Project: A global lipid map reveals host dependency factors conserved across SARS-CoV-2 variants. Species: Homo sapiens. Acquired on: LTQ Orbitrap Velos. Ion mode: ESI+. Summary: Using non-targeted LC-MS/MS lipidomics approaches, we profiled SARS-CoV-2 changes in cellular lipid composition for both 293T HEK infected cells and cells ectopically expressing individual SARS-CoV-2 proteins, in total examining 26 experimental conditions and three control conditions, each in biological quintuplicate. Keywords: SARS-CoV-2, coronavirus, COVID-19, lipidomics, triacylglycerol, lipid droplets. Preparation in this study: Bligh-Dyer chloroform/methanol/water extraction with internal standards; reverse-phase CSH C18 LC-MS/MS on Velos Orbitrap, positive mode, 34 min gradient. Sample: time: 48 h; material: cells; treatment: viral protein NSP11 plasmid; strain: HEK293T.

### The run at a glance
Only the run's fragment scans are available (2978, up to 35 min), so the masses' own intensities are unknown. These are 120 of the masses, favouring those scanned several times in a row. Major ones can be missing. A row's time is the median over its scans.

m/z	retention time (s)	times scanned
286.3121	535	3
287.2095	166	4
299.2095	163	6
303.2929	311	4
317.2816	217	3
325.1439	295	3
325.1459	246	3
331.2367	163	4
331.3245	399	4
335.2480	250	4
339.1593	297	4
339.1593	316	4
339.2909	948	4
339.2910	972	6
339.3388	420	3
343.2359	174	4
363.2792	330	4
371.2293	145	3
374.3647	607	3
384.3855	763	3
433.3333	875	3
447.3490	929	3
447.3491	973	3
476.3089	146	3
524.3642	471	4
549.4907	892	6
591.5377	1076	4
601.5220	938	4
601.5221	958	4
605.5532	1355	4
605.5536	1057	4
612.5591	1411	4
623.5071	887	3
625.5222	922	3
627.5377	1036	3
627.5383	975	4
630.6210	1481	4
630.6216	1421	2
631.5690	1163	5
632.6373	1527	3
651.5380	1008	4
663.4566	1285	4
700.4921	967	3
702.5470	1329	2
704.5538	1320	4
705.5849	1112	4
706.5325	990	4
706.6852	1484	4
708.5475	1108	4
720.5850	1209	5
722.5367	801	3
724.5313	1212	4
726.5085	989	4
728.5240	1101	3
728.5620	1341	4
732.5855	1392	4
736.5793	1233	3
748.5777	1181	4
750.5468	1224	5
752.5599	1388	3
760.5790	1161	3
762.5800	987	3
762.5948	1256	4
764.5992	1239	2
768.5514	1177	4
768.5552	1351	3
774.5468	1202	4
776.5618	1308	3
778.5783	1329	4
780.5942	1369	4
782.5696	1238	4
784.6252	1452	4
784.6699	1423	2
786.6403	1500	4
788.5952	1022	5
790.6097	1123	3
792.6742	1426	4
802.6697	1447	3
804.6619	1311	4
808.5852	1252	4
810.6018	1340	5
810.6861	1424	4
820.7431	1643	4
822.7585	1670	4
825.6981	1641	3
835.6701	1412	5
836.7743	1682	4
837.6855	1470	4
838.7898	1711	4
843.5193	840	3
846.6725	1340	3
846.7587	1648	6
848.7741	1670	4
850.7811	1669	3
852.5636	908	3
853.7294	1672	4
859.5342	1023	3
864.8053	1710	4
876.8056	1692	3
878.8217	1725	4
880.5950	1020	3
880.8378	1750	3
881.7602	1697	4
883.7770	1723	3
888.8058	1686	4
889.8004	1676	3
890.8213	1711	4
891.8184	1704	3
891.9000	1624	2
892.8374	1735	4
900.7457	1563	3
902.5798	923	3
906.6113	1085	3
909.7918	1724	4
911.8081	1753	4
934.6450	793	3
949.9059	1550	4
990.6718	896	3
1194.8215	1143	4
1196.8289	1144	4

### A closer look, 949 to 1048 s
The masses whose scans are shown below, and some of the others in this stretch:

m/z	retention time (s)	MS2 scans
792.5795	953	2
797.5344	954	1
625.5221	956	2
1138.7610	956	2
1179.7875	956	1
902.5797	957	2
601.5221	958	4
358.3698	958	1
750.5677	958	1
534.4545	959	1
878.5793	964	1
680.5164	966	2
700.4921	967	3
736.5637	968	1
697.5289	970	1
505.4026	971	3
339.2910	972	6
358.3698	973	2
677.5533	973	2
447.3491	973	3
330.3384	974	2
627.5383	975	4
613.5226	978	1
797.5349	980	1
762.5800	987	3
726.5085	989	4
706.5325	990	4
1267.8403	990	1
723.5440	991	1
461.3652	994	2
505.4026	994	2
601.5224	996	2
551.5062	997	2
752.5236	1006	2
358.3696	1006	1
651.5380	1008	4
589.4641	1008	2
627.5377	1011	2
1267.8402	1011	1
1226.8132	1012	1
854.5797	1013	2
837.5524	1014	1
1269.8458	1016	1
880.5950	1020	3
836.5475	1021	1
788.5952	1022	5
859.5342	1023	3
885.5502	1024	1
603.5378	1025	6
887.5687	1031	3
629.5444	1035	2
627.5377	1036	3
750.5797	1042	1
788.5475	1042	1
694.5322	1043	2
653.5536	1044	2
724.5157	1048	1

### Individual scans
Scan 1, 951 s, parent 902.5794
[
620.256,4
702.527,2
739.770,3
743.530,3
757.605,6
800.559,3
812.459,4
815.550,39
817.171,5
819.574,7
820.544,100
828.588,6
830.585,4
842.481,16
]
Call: Best ion formula, uncertain: C47H85NO13P+. This scan alone may not settle the call.

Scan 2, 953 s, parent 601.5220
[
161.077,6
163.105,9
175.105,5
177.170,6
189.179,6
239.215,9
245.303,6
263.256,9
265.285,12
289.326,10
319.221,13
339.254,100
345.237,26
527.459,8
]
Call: Best ion formula, uncertain: C39H69O4+.

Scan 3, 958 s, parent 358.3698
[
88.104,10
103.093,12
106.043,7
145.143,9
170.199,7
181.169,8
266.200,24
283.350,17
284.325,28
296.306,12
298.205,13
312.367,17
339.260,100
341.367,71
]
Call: Best ion formula, uncertain: C22H48NO2+.

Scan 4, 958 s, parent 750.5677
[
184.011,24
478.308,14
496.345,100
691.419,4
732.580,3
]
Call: Best ion formula, uncertain: C40H81NO9P+. This scan alone may not settle the call.

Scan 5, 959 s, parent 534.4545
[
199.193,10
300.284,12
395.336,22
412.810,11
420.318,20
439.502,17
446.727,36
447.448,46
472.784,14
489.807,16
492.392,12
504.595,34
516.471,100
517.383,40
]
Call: Best ion formula, uncertain: C33H60NO4+. Some main peaks are unassigned, so the spectrum may be mixed.

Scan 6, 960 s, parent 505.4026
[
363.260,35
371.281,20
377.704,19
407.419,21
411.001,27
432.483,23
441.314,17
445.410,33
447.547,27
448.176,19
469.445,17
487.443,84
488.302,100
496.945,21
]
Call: Best ion formula, uncertain: C30H53N2O4+. This scan alone may not settle the call. Some main peaks are unassigned, so the spectrum may be mixed.

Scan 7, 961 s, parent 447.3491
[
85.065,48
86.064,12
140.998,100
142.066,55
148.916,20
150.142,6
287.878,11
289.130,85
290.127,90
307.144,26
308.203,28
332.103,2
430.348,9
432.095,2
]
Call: Best ion formula, uncertain: C28H47O4+. This scan alone may not settle the call. Some main peaks are unassigned, so the spectrum may be mixed.

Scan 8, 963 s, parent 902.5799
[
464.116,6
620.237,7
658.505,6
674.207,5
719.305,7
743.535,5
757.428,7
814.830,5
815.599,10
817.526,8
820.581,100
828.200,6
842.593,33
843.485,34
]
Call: Best ion formula, uncertain: C47H85NO13P+.

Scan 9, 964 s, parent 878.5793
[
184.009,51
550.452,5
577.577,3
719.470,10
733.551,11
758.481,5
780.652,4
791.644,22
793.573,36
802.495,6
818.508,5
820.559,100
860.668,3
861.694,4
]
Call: Best ion formula, uncertain: C45H85NO13P+. This scan alone may not settle the call. Some main peaks are unassigned, so the spectrum may be mixed.

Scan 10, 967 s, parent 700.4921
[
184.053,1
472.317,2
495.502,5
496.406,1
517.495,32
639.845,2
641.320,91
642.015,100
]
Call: Composition C36H72NNaO8P+; not identified further. This scan alone may not settle the call. Some main peaks are unassigned, so the spectrum may be mixed.

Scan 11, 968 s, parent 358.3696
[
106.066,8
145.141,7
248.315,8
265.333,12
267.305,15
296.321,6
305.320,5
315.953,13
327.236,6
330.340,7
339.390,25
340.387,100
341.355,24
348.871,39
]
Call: Composition C22H48NO2+; not identified further.

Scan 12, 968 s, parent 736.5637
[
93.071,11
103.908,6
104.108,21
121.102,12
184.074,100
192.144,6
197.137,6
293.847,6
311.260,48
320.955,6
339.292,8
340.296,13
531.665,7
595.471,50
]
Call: Low-mass fragments fit 121.102 C9H13+, 104.108 C5H14NO+.

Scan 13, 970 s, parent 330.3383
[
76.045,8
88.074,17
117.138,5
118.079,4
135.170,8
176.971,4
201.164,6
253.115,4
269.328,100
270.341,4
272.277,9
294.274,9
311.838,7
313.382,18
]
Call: Best ion formula, uncertain: C20H44NO2+.

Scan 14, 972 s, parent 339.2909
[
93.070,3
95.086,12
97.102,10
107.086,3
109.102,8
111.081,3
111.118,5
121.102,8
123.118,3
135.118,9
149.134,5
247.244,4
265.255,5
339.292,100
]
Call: C21H39O3+; most likely C21H40O4 as [M+H-H2O]+. No structure assigned. (p = 0.84).
Peak assignments:
  93.070 = C7H9+
  95.086 = C7H11+
  97.102 = C7H13+
  107.086 = C8H11+
  109.102 = C8H13+
  111.081 = C7H11O+
  111.118 = C8H15+
  121.102 = C9H13+
  123.118 = C9H15+
  135.118 = C10H15+
  149.134 = C11H17+ loss of C10H22O3
  247.244 = C18H31+ loss of C3H8O3
  265.255 = C18H33O+ loss of C3H6O2
  339.292 = C21H39O3+ (precursor)

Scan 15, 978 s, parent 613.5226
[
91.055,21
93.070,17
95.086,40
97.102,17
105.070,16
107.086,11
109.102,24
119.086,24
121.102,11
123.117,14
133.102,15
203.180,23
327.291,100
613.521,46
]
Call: Best ion formula, uncertain: C40H69O4+.
Peak assignments:
  91.055 = C7H7+
  93.070 = C7H9+
  95.086 = C7H11+
  97.102 = C7H13+
  105.070 = C8H9+
  107.086 = C8H11+
  109.102 = C8H13+
  119.086 = C9H11+
  121.102 = C9H13+
  123.117 = C9H15+
  133.102 = C10H13+
  203.180 = C15H23+
  327.291 = C20H39O3+
  613.521 = C40H69O4+ (precursor)

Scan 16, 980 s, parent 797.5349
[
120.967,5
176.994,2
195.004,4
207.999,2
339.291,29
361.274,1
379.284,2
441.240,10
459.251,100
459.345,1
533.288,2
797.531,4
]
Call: Best ion formula, uncertain: C42H79NaO10P+.
Peak assignments:
  339.291 = C21H39O3+
  441.240 = C21H39NaO6P+
  459.251 = C21H41NaO7P+
  797.531 = C42H79NaO10P+ (precursor)

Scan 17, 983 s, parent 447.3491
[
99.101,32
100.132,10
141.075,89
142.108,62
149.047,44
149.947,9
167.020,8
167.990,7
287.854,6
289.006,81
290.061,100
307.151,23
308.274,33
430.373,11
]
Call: Composition C28H47O4+; not identified further. This scan alone may not settle the call. Some main peaks are unassigned, so the spectrum may be mixed.

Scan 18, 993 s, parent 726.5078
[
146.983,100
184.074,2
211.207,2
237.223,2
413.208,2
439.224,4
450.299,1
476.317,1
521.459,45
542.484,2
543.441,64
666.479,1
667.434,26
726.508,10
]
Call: C38H74NNaO8P+; most likely C38H74NO8P as [M+Na]+. No structure assigned. (p = 0.87). Likely class: Glycerophospholipids.
Peak assignments:
  146.983 = C2H5NaO4P+
  521.459 = C33H61O4+
  543.441 = C33H60NaO4+ loss of C5H14NO4P
  667.434 = C35H65NaO8P+ loss of C3H9N
  726.508 = C38H74NNaO8P+ (precursor)

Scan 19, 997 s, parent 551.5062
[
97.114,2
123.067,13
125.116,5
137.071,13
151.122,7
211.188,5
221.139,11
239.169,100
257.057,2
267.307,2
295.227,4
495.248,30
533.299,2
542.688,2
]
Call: Composition C35H67O4+; not identified further. This scan alone may not settle the call.

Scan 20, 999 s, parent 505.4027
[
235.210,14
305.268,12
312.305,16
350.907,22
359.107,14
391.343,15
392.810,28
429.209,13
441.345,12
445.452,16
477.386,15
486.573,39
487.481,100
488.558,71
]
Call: Best ion formula, uncertain: C30H53N2O4+. This scan alone may not settle the call. Some main peaks are unassigned, so the spectrum may be mixed.

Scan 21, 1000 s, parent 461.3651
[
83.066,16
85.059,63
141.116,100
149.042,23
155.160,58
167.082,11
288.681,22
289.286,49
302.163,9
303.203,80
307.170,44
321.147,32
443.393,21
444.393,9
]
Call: Composition C29H49O4+; not identified further. This scan alone may not settle the call. Some main peaks are unassigned, so the spectrum may be mixed.

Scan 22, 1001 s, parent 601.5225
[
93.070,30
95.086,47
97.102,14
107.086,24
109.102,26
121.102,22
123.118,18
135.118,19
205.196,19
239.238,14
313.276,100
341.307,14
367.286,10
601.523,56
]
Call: Best ion formula, uncertain: C39H69O4+.
Peak assignments:
  93.070 = C7H9+
  95.086 = C7H11+
  97.102 = C7H13+
  107.086 = C8H11+
  109.102 = C8H13+
  121.102 = C9H13+
  123.118 = C9H15+
  135.118 = C10H15+
  205.196 = C15H25+
  239.238 = C16H31O+
  313.276 = C19H37O3+
  341.307 = C21H41O3+
  367.286 = C22H39O4+
  601.523 = C39H69O4+ (precursor)

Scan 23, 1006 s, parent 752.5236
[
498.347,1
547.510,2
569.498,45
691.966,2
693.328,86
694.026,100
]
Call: Composition C40H76NNaO8P+; not identified further. This scan alone may not settle the call. Some main peaks are unassigned, so the spectrum may be mixed.

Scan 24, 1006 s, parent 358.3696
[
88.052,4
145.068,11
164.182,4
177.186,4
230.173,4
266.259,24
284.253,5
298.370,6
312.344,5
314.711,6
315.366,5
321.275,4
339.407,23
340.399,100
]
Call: Best ion formula, uncertain: C22H48NO2+.

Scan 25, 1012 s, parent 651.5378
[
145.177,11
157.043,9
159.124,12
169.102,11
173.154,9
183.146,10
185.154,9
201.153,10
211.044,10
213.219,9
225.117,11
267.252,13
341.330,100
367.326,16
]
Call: Composition C43H71O4+; not identified further. This scan alone may not settle the call. Some main peaks are unassigned, so the spectrum may be mixed.

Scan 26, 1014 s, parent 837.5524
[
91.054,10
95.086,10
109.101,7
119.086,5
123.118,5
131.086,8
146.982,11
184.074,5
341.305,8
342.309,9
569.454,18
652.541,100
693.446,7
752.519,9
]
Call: Best ion formula, uncertain: C46H79NO10P+. The selected precursor is its M+1 isotope peak.

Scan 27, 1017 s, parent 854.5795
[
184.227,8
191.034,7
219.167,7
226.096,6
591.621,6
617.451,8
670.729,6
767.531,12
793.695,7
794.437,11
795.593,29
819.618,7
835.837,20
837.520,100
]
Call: Best ion formula, uncertain: C43H85NO13P+. This scan alone may not settle the call. Some main peaks are unassigned, so the spectrum may be mixed.

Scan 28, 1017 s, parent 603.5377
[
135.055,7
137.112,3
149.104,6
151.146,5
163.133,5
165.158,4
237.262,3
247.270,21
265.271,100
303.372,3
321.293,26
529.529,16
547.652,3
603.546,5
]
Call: Best ion formula, uncertain: C39H71O4+. Some main peaks are unassigned, so the spectrum may be mixed.

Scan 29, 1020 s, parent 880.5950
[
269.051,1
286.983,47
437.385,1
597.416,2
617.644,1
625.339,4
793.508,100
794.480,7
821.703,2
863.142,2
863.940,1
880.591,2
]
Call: Best ion formula, uncertain: C45H87NO13P+. This scan alone may not settle the call.

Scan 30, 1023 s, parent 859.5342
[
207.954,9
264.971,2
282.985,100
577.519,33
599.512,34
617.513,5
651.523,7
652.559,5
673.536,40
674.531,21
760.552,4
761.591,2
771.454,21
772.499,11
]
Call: Probably PI 34:1, C43H81O13P, as [M+Na]+. This scan alone may not settle the call. (p = 0.71).
Peak assignments:
  282.985 = C5H9NaO10P+
  577.519 = C35H70NaO4+
  651.523 = C39H71O7+
  673.536 = C42H74O4P+

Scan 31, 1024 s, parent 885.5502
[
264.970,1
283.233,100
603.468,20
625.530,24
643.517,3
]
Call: Best ion formula, uncertain: C45H83NaO13P+. This scan alone may not settle the call. Some main peaks are unassigned, so the spectrum may be mixed.

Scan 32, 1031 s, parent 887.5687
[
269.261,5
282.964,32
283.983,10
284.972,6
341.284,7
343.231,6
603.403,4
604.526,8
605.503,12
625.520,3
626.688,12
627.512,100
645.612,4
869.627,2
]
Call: Best ion formula, uncertain: C47H84O13P+. This scan alone may not settle the call.

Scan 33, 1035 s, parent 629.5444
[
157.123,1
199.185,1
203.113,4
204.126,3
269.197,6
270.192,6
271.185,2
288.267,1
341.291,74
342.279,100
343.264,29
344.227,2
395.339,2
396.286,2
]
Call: Best ion formula, uncertain: C41H71O4+.

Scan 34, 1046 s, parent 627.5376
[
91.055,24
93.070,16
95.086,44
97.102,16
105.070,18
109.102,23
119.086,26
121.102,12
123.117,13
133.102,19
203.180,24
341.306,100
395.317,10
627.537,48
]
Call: Best ion formula, uncertain: C41H71O4+.
Peak assignments:
  91.055 = C7H7+
  93.070 = C7H9+
  95.086 = C7H11+
  97.102 = C7H13+
  105.070 = C8H9+
  109.102 = C8H13+
  119.086 = C9H11+
  121.102 = C9H13+
  123.117 = C9H15+
  133.102 = C10H13+
  203.180 = C15H23+
  341.306 = C21H41O3+
  395.317 = C24H43O4+
  627.537 = C41H71O4+ (precursor)

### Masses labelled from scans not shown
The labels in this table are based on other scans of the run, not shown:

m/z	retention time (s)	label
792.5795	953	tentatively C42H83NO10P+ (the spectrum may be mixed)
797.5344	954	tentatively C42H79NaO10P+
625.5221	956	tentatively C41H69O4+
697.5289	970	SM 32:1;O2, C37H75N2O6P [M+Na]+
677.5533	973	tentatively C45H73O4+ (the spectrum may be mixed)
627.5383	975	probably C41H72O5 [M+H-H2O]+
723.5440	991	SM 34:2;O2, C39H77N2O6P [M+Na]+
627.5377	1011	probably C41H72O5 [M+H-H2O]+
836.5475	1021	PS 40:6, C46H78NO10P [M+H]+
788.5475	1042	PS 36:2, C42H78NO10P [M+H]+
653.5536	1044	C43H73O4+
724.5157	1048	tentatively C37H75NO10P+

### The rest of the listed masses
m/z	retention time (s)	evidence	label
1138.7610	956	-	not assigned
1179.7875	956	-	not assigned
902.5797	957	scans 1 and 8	tentatively C47H85NO13P+
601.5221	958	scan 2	tentatively C39H69O4+
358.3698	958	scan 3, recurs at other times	tentatively C22H48NO2+ (perhaps background, or a peak's tail)
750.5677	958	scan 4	tentatively C40H81NO9P+
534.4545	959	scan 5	tentatively C33H60NO4+ (the spectrum may be mixed)
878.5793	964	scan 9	tentatively C45H85NO13P+ (the spectrum may be mixed)
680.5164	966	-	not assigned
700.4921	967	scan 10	probably C36H72NNaO8P+ (the spectrum may be mixed)
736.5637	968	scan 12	not assigned
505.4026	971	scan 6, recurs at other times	tentatively C30H53N2O4+ (the spectrum may be mixed) (perhaps background, or a peak's tail)
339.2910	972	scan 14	probably C21H40O4 [M+H-H2O]+
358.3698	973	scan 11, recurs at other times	probably C22H48NO2+ (perhaps background, or a peak's tail)
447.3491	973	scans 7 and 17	tentatively C28H47O4+ (the spectrum may be mixed)
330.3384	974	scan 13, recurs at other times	tentatively C20H44NO2+ (perhaps background, or a peak's tail)
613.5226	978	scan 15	tentatively C40H69O4+
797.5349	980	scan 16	tentatively C42H79NaO10P+
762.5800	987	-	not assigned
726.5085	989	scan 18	probably C38H74NO8P [M+Na]+
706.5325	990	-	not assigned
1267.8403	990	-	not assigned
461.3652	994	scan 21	probably C29H49O4+ (the spectrum may be mixed)
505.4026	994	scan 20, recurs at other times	tentatively C30H53N2O4+ (the spectrum may be mixed) (perhaps background, or a peak's tail)
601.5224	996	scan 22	tentatively C39H69O4+
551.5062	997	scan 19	probably C35H67O4+
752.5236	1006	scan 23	probably C40H76NNaO8P+ (the spectrum may be mixed)
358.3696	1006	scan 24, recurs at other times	tentatively C22H48NO2+ (perhaps background, or a peak's tail)
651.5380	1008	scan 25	probably C43H71O4+ (the spectrum may be mixed)
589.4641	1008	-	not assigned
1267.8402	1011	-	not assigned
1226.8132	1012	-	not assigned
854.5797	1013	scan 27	tentatively C43H85NO13P+ (the spectrum may be mixed)
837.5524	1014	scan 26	perhaps an isotope peak of C46H79NO10P+
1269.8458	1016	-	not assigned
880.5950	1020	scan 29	tentatively C45H87NO13P+
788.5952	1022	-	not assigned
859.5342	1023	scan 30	likely PI 34:1, C43H81O13P [M+Na]+
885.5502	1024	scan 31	tentatively C45H83NaO13P+ (the spectrum may be mixed)
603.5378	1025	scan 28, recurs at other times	tentatively C39H71O4+ (the spectrum may be mixed) (perhaps background, or a peak's tail)
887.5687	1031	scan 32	tentatively C47H84O13P+
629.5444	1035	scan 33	perhaps an isotope peak of C41H71O4+
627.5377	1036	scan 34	tentatively C41H71O4+
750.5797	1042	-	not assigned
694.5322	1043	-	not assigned